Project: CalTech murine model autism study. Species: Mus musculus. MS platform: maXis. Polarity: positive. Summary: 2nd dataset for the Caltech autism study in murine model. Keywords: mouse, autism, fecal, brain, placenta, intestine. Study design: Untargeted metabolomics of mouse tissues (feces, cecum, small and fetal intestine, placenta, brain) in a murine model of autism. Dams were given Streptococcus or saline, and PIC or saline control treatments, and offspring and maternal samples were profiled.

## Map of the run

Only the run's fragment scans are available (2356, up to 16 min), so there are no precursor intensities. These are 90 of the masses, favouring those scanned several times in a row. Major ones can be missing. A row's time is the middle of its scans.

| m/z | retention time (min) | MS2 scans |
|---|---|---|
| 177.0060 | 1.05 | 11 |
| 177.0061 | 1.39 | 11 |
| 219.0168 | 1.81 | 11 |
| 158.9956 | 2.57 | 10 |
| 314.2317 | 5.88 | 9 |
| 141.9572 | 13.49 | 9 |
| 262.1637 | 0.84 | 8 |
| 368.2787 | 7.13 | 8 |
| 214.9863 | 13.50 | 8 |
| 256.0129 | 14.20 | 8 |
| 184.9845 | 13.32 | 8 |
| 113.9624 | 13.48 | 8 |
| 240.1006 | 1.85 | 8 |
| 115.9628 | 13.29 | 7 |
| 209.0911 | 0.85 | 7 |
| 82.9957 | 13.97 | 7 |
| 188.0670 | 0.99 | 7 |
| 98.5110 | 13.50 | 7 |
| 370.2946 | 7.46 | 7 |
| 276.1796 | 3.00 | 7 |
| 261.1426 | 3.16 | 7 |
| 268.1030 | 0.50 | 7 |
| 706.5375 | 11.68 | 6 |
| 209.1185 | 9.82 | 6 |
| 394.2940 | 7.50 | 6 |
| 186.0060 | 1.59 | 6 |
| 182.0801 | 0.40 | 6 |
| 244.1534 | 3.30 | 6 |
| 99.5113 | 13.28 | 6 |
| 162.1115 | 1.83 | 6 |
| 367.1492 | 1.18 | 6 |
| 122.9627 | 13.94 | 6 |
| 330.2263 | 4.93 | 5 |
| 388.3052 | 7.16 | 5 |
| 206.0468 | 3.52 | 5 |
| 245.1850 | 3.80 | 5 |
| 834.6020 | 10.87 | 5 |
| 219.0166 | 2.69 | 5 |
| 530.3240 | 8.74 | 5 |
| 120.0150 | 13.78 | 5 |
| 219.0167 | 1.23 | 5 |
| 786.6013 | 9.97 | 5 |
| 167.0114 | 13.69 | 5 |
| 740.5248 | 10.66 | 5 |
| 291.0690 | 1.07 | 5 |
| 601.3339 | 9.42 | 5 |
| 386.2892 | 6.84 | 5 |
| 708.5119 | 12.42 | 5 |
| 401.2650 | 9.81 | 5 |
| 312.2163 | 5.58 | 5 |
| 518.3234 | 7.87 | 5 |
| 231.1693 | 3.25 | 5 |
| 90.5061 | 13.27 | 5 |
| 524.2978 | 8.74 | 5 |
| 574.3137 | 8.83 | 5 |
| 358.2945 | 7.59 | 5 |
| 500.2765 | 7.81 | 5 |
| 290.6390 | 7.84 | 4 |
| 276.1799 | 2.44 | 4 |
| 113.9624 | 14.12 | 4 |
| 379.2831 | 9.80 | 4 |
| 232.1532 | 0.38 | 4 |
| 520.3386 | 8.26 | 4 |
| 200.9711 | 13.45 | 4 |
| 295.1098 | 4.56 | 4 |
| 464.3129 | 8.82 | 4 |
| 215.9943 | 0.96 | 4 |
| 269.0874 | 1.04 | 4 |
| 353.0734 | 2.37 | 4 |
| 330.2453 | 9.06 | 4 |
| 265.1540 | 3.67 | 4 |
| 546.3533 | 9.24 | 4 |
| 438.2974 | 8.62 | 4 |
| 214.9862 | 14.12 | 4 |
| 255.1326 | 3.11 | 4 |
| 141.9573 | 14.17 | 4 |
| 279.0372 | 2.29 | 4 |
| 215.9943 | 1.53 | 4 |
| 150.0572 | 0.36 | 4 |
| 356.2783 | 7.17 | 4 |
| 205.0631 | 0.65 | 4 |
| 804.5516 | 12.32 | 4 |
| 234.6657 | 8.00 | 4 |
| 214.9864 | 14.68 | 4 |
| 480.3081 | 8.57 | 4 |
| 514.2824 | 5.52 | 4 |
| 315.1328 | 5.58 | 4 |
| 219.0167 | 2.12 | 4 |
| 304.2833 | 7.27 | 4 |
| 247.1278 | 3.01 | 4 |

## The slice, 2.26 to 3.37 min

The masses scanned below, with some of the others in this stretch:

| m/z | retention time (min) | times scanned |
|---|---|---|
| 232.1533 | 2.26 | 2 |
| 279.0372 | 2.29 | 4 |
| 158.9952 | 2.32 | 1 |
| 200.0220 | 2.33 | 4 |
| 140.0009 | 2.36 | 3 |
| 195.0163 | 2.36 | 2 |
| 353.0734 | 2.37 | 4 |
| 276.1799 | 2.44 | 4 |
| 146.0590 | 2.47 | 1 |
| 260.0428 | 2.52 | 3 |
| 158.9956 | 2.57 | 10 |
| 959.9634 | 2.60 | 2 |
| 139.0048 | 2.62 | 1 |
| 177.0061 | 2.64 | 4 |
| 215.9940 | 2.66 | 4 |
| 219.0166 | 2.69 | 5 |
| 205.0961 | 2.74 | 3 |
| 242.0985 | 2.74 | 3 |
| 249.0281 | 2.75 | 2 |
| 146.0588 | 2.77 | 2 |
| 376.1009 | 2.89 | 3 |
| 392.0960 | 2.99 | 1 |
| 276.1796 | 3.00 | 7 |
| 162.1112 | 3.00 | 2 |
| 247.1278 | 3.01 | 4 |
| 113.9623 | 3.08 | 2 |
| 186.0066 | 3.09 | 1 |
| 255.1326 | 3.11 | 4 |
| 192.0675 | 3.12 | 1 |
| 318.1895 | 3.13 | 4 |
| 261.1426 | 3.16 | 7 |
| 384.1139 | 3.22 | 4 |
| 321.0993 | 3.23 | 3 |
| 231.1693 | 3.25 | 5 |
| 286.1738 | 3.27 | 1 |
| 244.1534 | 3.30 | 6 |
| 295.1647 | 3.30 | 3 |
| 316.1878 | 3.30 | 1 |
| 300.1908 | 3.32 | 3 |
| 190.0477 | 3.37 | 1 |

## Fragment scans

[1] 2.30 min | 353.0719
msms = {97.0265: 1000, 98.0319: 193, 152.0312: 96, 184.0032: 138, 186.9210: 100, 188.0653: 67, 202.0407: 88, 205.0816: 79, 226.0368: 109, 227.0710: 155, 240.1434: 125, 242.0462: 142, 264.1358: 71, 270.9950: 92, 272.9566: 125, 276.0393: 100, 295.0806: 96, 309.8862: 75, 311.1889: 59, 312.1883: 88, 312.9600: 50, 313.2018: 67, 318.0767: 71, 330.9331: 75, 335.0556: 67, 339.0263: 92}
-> Best ion formula, uncertain: C11H18N2O9P+. This scan alone may not settle the call. Some main peaks are unassigned, so the spectrum may be mixed.

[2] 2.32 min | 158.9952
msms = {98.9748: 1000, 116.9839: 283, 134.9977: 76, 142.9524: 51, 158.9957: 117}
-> Reads as inorganic or metal-containing ion.

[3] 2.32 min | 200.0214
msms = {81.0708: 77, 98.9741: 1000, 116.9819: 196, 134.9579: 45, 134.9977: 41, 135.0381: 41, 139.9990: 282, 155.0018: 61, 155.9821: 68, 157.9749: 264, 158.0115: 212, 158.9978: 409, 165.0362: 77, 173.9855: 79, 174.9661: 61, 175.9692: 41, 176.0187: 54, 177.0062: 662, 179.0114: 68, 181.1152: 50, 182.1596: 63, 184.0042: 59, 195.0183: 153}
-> Likely calcium adduct ion: CaC6H10NO4+.

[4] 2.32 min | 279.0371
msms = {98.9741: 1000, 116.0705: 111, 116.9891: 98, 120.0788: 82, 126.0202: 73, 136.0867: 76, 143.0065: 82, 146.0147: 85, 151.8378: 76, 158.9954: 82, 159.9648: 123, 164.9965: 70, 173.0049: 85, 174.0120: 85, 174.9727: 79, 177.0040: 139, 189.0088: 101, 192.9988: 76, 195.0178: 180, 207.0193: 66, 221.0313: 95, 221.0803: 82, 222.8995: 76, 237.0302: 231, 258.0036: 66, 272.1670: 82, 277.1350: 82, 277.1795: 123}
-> Losses from the precursor: C6H12O6 to 98.9741. Low-mass fragments fit 116.0705 C5H10NO2+.

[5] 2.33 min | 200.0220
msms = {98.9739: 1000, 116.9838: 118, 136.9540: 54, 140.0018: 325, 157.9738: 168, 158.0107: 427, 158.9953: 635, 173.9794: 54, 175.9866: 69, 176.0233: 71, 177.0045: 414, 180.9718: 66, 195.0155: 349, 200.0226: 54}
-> Likely calcium adduct ion: CaC6H10NO4+.

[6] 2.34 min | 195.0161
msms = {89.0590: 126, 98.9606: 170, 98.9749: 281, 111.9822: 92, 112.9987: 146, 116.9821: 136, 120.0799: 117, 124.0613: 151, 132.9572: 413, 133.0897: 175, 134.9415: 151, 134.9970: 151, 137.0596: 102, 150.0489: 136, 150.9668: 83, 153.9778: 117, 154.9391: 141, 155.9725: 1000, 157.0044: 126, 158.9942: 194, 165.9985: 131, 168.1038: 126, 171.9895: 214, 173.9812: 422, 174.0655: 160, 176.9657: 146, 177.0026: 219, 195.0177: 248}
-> Reads as inorganic or metal-containing ion. This scan alone may not settle the call.

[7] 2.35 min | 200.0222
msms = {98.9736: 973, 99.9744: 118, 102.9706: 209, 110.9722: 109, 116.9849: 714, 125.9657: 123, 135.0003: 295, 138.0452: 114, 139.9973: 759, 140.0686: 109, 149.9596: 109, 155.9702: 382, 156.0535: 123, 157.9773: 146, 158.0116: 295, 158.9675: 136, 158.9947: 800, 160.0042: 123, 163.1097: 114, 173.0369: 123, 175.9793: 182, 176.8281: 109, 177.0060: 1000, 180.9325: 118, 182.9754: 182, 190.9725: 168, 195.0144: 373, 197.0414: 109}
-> Likely calcium adduct ion: CaC6H10NO4+.

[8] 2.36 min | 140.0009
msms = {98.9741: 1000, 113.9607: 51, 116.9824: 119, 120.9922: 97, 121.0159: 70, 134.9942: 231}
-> Reads as inorganic or metal-containing ion.

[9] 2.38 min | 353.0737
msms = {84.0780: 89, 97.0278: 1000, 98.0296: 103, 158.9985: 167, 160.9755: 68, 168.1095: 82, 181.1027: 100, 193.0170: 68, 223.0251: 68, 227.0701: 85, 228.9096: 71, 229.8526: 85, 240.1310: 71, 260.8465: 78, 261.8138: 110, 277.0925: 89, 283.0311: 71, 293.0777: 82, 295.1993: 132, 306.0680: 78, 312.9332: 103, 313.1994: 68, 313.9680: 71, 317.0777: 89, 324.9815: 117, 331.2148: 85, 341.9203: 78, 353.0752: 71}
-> Tentatively nicotinate mononucleotide, O=C([O-])c1ccc[n+](C2OC(COP(=O)(O)O)C(O)C2O)c1 (C11H14NO9P, [M+NH4]+).
Ranked candidates:
nicotinate mononucleotide, O=C([O-])c1ccc[n+](C2OC(COP(=O)(O)O)C(O)C2O)c1 as [M+NH4]+ 0.58
1-(2-O-methyl-5-O-phosphono-arabinofuranosyl)thymine, COC1C(O)C(COP(=O)(O)O)OC1n1cc(C)c(=O)[nH]c1=O as [M+H]+ 0.03
none of these 0.39
Fragment ions:
m/z 353.0752 precursor
m/z 283.0311 C7H12N2O8P+ loss of C4H6O
m/z 223.0251 C9H8N2O3P+
m/z 97.0278 C5H5O2+

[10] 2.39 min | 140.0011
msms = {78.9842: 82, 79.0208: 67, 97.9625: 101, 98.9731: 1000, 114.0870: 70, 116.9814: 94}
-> Reads as inorganic or metal-containing ion.

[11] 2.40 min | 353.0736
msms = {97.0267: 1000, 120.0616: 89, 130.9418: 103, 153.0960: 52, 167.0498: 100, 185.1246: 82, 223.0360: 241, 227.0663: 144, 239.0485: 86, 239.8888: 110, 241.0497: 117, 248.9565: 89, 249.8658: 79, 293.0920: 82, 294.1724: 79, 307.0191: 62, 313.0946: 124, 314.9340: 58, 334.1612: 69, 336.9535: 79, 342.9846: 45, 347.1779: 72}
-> Tentatively nicotinate mononucleotide, O=C([O-])c1ccc[n+](C2OC(COP(=O)(O)O)C(O)C2O)c1 (C11H14NO9P, [M+NH4]+). This scan alone may not settle the call.
Ranked candidates for C11H14NO9P [M+NH4]+:
nicotinate mononucleotide, O=C([O-])c1ccc[n+](C2OC(COP(=O)(O)O)C(O)C2O)c1 0.54
none of these 0.46
Fragment ions:
m/z 307.0191 C10H12O9P+ loss of CH6N2
m/z 241.0497 C10H12NO4P+•
m/z 227.0663 C7H16O6P+
m/z 223.0360 C7H12O6P+
m/z 97.0267 C5H5O2+

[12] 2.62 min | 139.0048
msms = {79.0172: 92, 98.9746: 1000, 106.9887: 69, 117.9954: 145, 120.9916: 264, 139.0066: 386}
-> Reads as inorganic or metal-containing ion. This scan alone may not settle the call.

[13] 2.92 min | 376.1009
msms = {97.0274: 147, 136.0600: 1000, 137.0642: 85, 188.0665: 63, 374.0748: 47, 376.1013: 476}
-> Best ion formula, uncertain: C12H19N5O7P+.
Fragment ions:
m/z 376.1013 precursor
m/z 97.0274 C5H5O2+

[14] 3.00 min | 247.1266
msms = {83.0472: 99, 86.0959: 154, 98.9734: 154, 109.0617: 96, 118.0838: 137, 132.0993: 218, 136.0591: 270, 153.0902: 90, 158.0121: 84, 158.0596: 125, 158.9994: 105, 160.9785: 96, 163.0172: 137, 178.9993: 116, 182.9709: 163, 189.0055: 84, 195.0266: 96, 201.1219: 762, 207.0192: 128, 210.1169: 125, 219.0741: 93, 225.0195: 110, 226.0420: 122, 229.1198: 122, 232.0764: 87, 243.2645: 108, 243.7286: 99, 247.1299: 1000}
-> Formula candidates: C10H19N2O5+ 0.20. Losses from the precursor: C5H7NO3 to 118.0838. Low-mass fragments fit 86.0959 C5H12N+.

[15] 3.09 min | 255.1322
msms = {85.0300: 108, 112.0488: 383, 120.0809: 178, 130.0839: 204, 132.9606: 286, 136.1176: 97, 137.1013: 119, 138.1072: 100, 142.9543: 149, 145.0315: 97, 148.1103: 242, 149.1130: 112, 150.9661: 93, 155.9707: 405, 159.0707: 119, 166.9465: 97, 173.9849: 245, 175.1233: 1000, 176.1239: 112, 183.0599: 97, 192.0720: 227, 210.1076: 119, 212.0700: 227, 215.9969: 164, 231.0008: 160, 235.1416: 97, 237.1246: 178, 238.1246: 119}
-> Best ion formula, uncertain: C12H19N2O4+. This scan alone may not settle the call. Some main peaks are unassigned, so the spectrum may be mixed.

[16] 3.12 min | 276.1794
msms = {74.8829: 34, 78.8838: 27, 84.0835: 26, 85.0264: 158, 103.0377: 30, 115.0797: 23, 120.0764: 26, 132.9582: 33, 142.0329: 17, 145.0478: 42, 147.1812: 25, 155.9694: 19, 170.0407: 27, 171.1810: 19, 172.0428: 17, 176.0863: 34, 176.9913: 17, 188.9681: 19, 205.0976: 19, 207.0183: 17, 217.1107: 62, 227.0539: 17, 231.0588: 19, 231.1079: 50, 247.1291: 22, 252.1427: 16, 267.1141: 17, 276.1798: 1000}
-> Best ion formula, uncertain: C13H26NO5+.

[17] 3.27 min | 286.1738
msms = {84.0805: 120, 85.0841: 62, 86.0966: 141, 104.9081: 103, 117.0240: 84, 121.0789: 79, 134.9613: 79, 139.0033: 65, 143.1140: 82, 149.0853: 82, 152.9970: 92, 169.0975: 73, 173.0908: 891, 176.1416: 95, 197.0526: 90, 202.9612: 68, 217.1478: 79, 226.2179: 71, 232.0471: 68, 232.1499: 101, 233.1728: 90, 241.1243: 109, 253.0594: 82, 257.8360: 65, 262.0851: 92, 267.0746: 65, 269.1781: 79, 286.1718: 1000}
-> Low-mass fragments fit 86.0966 C5H12N+, 84.0805 C5H10N+.

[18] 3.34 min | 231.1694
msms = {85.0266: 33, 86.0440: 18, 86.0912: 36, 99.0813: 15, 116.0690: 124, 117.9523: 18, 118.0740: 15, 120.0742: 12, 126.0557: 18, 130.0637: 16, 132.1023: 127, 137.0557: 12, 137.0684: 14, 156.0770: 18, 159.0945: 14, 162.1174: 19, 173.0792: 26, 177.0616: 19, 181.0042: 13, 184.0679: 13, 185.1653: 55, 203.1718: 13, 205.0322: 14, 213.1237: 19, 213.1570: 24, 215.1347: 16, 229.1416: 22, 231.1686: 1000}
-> Ion formula C11H23N2O3+; adduct and structure open. This scan alone may not settle the call.

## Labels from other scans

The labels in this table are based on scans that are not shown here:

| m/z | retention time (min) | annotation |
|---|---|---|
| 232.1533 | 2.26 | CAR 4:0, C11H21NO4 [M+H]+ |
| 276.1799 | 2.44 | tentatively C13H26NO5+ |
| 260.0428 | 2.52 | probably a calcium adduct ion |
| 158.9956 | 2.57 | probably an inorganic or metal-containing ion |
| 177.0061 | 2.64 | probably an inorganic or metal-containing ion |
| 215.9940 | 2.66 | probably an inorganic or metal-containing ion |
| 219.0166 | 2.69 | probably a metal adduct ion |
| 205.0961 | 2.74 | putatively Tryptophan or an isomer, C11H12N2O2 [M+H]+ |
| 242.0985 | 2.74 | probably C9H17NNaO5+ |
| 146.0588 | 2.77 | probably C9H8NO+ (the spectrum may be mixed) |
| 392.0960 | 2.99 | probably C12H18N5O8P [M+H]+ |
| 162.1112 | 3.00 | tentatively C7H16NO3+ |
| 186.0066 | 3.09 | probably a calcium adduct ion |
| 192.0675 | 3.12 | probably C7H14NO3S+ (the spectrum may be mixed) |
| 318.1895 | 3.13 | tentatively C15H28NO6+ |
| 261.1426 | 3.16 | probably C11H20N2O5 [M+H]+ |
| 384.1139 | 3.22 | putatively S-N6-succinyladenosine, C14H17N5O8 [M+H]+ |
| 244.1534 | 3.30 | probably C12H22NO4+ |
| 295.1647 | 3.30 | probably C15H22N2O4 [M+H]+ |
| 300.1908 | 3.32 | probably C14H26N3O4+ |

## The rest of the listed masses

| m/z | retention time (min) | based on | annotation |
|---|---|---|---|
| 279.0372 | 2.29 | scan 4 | not assigned |
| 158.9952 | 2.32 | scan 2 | probably an inorganic or metal-containing ion |
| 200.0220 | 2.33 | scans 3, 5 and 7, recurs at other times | probably a calcium adduct ion (perhaps background, or a peak's tail) |
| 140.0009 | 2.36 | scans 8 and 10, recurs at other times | probably an inorganic or metal-containing ion (perhaps background, or a peak's tail) |
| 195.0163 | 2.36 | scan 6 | probably an inorganic or metal-containing ion |
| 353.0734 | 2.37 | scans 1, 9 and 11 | tentatively nicotinate mononucleotide, C11H14NO9P [M+NH4]+ |
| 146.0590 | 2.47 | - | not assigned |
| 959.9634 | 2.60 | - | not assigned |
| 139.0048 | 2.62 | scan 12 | probably an inorganic or metal-containing ion |
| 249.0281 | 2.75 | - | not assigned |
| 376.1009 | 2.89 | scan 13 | tentatively C12H19N5O7P+ |
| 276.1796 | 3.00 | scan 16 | tentatively C13H26NO5+ |
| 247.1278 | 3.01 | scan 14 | not assigned |
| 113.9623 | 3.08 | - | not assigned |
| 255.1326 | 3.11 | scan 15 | tentatively C12H19N2O4+ (the spectrum may be mixed) |
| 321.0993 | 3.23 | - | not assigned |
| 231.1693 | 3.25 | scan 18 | probably C11H23N2O3+ |
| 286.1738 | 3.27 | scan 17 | not assigned |
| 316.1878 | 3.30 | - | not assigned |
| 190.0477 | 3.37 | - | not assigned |